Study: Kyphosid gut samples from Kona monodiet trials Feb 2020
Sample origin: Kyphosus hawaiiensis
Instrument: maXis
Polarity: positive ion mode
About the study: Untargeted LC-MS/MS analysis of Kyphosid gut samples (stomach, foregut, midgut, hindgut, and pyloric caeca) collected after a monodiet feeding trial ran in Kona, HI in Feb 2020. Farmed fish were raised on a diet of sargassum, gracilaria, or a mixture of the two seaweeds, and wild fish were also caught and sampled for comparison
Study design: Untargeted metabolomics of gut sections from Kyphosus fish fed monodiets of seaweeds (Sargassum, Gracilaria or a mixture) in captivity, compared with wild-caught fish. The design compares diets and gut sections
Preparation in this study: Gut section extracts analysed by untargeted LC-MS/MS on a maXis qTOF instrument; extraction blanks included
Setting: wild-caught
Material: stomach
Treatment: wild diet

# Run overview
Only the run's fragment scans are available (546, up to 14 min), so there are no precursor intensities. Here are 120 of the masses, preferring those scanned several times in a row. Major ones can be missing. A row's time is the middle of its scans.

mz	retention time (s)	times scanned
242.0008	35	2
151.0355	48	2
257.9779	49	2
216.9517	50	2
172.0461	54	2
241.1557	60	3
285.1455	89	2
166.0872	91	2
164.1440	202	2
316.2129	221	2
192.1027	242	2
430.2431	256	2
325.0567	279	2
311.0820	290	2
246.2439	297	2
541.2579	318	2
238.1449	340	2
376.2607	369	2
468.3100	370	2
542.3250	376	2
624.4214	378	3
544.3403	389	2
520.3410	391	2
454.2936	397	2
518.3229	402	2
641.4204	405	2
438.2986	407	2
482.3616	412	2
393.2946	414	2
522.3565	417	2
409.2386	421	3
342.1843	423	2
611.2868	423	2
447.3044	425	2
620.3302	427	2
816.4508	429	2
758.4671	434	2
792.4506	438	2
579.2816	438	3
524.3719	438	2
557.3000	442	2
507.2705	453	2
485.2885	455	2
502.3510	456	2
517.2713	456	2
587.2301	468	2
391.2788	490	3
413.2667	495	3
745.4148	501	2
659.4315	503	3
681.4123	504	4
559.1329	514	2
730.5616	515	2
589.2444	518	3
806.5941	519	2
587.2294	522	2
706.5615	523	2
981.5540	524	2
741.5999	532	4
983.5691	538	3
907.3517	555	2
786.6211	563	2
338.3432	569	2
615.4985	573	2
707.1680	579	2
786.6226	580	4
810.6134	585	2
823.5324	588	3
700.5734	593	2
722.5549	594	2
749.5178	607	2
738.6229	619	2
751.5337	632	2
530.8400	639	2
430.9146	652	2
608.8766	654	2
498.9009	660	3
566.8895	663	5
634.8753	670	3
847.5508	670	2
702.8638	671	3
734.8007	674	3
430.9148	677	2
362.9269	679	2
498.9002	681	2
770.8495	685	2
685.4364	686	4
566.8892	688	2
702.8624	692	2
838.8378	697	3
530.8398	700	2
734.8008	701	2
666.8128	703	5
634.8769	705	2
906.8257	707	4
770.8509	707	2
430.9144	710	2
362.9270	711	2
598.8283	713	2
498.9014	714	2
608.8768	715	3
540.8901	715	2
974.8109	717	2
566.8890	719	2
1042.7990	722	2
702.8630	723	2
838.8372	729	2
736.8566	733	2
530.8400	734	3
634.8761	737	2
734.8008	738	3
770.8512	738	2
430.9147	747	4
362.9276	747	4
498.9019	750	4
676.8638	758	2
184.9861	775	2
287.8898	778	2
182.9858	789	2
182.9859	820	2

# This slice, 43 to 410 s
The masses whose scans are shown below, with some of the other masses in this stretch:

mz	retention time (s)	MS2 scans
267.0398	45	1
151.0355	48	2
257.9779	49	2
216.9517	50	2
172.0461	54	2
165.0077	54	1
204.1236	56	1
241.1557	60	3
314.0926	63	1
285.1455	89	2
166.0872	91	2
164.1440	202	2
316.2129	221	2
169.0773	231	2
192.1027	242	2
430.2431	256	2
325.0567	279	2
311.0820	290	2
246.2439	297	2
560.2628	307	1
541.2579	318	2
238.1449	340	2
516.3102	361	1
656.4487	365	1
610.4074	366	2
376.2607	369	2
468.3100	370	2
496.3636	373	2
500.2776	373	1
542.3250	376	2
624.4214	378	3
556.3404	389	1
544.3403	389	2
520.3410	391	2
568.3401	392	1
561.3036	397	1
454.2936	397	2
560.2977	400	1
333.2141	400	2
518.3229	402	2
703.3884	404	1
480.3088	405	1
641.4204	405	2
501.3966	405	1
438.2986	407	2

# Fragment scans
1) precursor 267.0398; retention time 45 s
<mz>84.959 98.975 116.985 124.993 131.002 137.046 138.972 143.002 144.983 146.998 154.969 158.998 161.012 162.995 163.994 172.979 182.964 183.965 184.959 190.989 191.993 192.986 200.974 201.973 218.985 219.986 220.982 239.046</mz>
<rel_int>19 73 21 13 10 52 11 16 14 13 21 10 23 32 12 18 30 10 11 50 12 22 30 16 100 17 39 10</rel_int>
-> Likely inorganic or metal-containing ion. Estimated probability 0.80.

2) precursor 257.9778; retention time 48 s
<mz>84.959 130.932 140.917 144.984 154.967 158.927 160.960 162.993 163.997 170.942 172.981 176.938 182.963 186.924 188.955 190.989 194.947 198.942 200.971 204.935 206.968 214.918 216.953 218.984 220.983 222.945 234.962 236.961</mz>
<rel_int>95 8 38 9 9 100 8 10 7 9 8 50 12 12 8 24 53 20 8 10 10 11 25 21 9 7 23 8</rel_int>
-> Likely inorganic or metal-containing ion. Estimated probability 0.80.

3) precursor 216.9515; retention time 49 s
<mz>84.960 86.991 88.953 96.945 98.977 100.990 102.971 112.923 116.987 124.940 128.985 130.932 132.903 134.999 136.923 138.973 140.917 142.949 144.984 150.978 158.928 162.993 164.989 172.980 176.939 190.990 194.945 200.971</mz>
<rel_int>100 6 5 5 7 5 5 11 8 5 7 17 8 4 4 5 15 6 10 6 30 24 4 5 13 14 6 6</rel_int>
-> Likely inorganic or metal-containing ion. Estimated probability 0.80.

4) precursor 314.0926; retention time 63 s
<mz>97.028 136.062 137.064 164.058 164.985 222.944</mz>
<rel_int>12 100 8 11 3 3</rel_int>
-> [M+H]+ of C11H15N5O4S, probably 5'-Deoxy-5'-(methylsulfinyl)adenosine, C[S+]([O-])CC1OC(n2cnc3c(N)ncnc32)C(O)C1O. Estimated probability 0.70.
Ranked candidates for C11H15N5O4S [M+H]+:
- 5'-Deoxy-5'-(methylsulfinyl)adenosine, C[S+]([O-])CC1OC(n2cnc3c(N)ncnc32)C(O)C1O 70%
- something else 30%
Peak assignments:
- 164.058 = C8H8N2O2+•
- 136.062 = C5H6N5+ protonated adenine
- 97.028 = C5H5O2+

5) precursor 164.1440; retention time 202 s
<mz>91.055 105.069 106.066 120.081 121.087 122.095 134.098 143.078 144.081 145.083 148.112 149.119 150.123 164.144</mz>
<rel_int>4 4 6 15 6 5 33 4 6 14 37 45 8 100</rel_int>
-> Likely formula C11H17N ([M+H]+, ion C11H18N+). Estimated probability 0.73.
Ranked candidates for C11H17N [M+H]+:
- 2,3,6-triethylpyridine, CCc1ccc(CC)c(CC)n1 10%
- 2,6-di(propan-2-yl)pyridine, CC(C)c1cccc(C(C)C)n1 4%
- something else 86%
Peak assignments:
- 164.144 = C11H18N+ (precursor)
- 149.119 = C10H15N+•
- 148.112 = C10H14N+ (CH4 lost)
- 120.081 = C8H10N+ (C3H8 lost)
- 106.066 = C7H8N+ (C4H10 lost)
- 105.069 = C8H9+ (C3H9N lost)
- 91.055 = C7H7+ (C4H11N lost)

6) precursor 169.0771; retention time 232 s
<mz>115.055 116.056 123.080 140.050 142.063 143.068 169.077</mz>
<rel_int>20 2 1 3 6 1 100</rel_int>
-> Likely formula C11H8N2 ([M+H]+, ion C11H9N2+). This scan alone may not settle the call. Estimated probability 0.84.
Peak assignments:
- 169.077 = C11H9N2+ (precursor)
- 140.050 = C10H6N+ (CH3N lost)
- 115.055 = C9H7+ (C2H2N2 lost)

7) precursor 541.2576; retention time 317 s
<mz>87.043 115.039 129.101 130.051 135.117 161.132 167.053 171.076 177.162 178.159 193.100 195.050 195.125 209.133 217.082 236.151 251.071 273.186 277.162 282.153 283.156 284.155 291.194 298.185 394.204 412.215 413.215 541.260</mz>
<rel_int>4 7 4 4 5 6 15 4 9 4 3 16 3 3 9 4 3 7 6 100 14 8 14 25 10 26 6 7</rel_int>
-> Precursor loses C5H7NO3 to 412.215. Low-mass fragments fit 161.132 C12H17+, 115.039 C5H7O3+.

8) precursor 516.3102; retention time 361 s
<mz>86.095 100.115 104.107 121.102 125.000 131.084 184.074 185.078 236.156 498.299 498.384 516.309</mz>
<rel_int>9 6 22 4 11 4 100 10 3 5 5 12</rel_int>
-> LPC 18:4, C26H46NO7P, [M+H]+; lysophosphatidylcholine by its class-specific fragments. The chain is known only by its carbons and double bonds.
Peak assignments:
- 516.309 = C26H47NO7P+ (precursor)
- 498.299 = C26H45NO6P+ (H2O lost)
- 184.074 = C5H15NO4P+
- 125.000 = C2H6O4P+
- 104.107 = C5H14NO+

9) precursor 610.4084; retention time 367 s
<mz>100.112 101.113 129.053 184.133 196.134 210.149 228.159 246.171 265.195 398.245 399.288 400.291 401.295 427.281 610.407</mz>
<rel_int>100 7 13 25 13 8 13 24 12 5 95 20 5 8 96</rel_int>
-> Formula candidates: C32H56N3O8+ 0.09. Low-mass fragments fit 100.112 C6H14N+.

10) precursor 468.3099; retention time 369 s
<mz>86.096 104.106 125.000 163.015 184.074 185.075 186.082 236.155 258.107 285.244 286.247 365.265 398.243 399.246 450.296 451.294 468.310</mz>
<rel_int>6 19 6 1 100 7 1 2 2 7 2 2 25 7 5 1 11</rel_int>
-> lysophosphatidylcholine; LPC 14:0; C22H46NO7P; [M+H]+. The spectrum gives chain length, not branching or attachment site.
Peak assignments:
- 468.310 = C22H47NO7P+ (precursor)
- 450.296 = C22H45NO6P+ (H2O lost)
- 285.244 = C17H33O3+
- 184.074 = C5H15NO4P+
- 125.000 = C2H6O4P+
- 104.106 = C5H14NO+
- 86.096 = C5H12N+

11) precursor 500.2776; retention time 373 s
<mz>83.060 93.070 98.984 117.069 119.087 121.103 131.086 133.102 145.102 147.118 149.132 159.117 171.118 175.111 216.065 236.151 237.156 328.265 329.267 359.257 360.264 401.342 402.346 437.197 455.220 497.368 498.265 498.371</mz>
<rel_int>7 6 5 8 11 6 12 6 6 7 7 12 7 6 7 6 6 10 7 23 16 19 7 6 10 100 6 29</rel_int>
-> Ion formula probably C25H43NO7P+. Much of the strong signal is not assigned to this ion.

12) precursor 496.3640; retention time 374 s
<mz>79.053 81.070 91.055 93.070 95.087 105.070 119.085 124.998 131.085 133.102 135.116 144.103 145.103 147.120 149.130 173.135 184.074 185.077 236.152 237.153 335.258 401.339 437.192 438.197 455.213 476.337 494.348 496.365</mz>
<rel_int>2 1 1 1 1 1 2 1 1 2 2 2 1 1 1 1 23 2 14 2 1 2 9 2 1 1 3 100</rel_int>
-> Low-mass fragments fit 135.116 C10H15+, 131.085 C10H11+, 119.085 C9H11+, 105.070 C8H9+, 93.070 C7H9+, 79.053 C6H7+.

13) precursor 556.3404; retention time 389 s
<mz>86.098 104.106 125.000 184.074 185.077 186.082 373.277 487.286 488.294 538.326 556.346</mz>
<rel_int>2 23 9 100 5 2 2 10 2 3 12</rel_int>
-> LPC 21:5, C29H50NO7P, [M+H]+; lysophosphatidylcholine by its class-specific fragments. The chain is known only by its carbons and double bonds.
Peak assignments:
- 556.346 = C29H51NO7P+ (precursor)
- 487.286 = C28H42NO4P+•
- 184.074 = C5H15NO4P+
- 125.000 = C2H6O4P+
- 104.106 = C5H14NO+

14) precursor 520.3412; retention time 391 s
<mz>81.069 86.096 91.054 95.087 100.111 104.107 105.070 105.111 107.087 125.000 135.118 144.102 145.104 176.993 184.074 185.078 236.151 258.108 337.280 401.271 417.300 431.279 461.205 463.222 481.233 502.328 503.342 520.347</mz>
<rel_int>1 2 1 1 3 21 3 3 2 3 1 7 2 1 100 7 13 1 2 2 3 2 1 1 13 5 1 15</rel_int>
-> Fragments are those of a lysophosphatidylcholine. Mass fits LPC 18:2, C26H50NO7P, as [M+H]+. The chain is known only by its carbons and double bonds.
Peak assignments:
- 502.328 = C26H49NO6P+ (H2O lost)
- 144.102 = C7H14NO2+
- 104.107 = C5H14NO+

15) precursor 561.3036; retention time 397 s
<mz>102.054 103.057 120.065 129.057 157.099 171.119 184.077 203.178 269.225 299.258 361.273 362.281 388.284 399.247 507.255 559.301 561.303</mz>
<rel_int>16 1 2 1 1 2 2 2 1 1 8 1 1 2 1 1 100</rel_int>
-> Likely formula C27H46NO9P ([M+H]+, ion C27H47NO9P+). What was isolated is the M+1 isotope of that ion. Estimated probability 0.76.

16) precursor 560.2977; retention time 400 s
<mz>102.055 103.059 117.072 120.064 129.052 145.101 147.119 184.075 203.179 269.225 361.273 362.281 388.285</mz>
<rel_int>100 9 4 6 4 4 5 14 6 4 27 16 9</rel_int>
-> Likely formula C27H46NO9P ([M+H]+, ion C27H47NO9P+). Estimated probability 0.86.
Ranked candidates for C27H46NO9P [M+H]+:
- CCCCCC=CCC=CCC=CCC=CCCCC(=O)OC(CO)COP(=O)(O)OCCNCC(=O)O (in silico) 5%
- CCCCCC=CCC=CCC=CCC=CCCCC(=O)OC(CO)COP(=O)(O)OCC(N)C(=O)OC (in silico) 5%
- something else 90%
Peak assignments:
- 388.285 = C24H38NO3+
- 362.281 = C19H41NO3P+
- 361.273 = C23H37O3+
- 269.225 = C20H29+
- 203.179 = C15H23+
- 184.075 = C12H10NO+
- 102.055 = C4H8NO2+

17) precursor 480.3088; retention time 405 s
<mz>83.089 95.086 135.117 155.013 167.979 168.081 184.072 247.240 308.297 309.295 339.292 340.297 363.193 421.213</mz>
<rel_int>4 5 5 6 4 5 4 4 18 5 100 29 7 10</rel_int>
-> Level 3: LPE 18:1 | C23H46NO7P | [M+H]+.
Peak assignments:
- 363.193 = C17H32O6P+
- 308.297 = C20H38NO+
- 168.081 = C12H10N+
- 135.117 = C10H15+
- 95.086 = C7H11+

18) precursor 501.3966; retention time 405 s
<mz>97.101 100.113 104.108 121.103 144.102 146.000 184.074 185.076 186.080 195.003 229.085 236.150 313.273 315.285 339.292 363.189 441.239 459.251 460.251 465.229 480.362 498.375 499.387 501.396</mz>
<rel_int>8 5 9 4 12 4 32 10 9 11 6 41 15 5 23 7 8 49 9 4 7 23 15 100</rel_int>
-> Low-mass fragments fit 144.102 C7H14NO2+, 104.108 C5H14NO+, 100.113 C6H14N+, 97.101 C7H13+.

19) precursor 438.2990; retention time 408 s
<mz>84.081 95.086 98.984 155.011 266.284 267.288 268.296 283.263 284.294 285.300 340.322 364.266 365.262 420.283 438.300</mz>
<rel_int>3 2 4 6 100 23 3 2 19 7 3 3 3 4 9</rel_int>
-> C21H44NO6P, [M+H]+: LPE O-16:1 or an isomer (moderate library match). Class: ether lysophosphatidylethanolamine.
Peak assignments:
- 438.300 = C21H45NO6P+ (precursor)
- 284.294 = C18H38NO+
- 266.284 = C18H36N+
- 155.011 = C3H8O5P+
- 98.984 = H4O4P+
- 95.086 = C7H11+
- 84.081 = C5H10N+

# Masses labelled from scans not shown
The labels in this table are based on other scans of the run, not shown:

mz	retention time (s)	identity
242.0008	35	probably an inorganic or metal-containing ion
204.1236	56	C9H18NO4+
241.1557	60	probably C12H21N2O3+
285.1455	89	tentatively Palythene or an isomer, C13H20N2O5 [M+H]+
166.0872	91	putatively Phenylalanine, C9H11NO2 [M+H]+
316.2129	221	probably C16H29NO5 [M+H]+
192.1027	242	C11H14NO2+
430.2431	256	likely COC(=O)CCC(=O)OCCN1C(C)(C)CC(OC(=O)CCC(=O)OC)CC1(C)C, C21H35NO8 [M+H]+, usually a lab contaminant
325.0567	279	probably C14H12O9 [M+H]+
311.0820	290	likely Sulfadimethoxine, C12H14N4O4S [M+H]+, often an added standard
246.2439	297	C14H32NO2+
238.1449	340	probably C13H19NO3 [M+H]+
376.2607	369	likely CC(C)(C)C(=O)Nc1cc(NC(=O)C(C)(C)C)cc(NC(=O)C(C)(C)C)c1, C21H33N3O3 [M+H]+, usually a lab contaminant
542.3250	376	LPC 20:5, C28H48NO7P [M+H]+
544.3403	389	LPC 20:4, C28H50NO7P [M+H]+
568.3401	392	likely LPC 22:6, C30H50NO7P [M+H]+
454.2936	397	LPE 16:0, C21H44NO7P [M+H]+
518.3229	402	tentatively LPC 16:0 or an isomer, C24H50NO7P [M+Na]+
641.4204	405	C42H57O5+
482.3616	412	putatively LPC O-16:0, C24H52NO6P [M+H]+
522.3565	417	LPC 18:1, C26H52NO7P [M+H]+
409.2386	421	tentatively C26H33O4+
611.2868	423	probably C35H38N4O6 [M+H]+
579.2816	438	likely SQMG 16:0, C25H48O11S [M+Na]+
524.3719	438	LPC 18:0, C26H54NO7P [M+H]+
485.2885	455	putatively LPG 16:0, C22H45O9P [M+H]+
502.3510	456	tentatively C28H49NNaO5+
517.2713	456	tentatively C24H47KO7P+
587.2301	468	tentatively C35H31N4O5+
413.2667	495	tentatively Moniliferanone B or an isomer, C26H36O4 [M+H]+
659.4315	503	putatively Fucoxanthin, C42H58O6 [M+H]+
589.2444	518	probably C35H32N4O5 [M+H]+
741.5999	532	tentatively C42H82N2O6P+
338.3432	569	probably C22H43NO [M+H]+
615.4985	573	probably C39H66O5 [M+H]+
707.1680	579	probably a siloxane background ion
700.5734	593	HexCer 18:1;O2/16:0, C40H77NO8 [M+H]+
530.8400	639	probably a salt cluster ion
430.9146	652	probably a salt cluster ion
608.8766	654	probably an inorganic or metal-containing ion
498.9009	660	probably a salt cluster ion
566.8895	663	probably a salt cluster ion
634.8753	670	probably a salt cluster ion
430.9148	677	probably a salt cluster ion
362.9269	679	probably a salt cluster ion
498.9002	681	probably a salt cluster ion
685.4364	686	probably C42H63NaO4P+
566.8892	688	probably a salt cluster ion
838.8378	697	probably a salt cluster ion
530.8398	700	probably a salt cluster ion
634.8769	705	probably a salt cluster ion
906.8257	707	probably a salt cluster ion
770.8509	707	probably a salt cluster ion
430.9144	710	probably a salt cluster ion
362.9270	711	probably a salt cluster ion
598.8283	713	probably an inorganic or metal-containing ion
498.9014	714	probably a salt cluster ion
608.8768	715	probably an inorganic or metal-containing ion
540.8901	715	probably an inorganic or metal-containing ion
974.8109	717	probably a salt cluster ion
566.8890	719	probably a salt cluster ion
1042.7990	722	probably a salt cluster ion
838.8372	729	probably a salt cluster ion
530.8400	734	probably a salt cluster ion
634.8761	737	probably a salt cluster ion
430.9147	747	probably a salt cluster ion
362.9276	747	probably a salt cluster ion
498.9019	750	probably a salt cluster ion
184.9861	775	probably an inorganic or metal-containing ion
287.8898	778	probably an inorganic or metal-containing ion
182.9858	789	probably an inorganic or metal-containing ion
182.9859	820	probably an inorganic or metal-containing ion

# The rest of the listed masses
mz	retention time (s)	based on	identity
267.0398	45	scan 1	probably an inorganic or metal-containing ion
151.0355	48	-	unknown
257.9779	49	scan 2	probably an inorganic or metal-containing ion
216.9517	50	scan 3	probably an inorganic or metal-containing ion
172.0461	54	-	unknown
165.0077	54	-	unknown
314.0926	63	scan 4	likely 5'-Deoxy-5'-(methylsulfinyl)adenosine, C11H15N5O4S [M+H]+
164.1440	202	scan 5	probably C11H17N [M+H]+
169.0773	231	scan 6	probably C11H8N2 [M+H]+
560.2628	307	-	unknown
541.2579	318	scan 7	unknown
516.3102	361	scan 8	LPC 18:4, C26H46NO7P [M+H]+
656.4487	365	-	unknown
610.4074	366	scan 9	unknown
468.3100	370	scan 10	LPC 14:0, C22H46NO7P [M+H]+
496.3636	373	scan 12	unknown
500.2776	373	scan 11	tentatively C25H43NO7P+ (the spectrum may be mixed)
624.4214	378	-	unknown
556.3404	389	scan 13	LPC 21:5, C29H50NO7P [M+H]+
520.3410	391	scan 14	LPC 18:2, C26H50NO7P [M+H]+
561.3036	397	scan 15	perhaps an isotope peak of C27H47NO9P+
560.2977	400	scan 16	probably C27H46NO9P [M+H]+
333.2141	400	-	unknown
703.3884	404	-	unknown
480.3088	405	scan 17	LPE 18:1, C23H46NO7P [M+H]+
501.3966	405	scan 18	unknown
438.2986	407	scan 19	tentatively LPE O-16:1 or an isomer, C21H44NO6P [M+H]+
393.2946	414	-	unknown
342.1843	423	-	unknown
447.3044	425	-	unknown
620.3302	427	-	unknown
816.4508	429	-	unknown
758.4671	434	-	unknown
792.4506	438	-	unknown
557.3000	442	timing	probably [M+H]+ of the molecule that gives 579.2816 (likely SQMG 16:0)
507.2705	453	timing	probably [M+Na]+ of the molecule that gives 485.2885 (putatively LPG 16:0)
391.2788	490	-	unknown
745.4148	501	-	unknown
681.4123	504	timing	probably [M+Na]+ of the molecule that gives 659.4315 (putatively Fucoxanthin)
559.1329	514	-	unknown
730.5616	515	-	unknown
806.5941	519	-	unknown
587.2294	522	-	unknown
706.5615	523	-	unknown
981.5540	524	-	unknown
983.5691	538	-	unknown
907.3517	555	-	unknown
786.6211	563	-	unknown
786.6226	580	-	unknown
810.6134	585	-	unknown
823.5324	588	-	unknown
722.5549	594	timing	probably [M+Na]+ of the molecule that gives 700.5734 (HexCer 18:1;O2/16:0)
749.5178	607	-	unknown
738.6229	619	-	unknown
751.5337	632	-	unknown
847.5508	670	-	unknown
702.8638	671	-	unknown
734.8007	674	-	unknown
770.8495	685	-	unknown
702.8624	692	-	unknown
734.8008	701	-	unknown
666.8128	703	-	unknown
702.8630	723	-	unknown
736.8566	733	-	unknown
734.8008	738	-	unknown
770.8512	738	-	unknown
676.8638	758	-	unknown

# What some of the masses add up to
- At 438 s, 2 masses probably come from one molecule, likely SQMG 16:0 (C25H48O11S): 579.2816 [M+Na]+ and 557.3000 [M+H]+.
- At 455 s, 2 masses probably come from one molecule, putatively LPG 16:0 (C22H45O9P): 485.2885 [M+H]+ and 507.2705 [M+Na]+.
- At 503 s, 2 masses probably come from one molecule, putatively Fucoxanthin (C42H58O6): 659.4315 [M+H]+ and 681.4123 [M+Na]+.
- At 593 s, 2 masses probably come from one molecule, HexCer 18:1;O2/16:0 (C40H77NO8): 700.5734 [M+H]+ and 722.5549 [M+Na]+.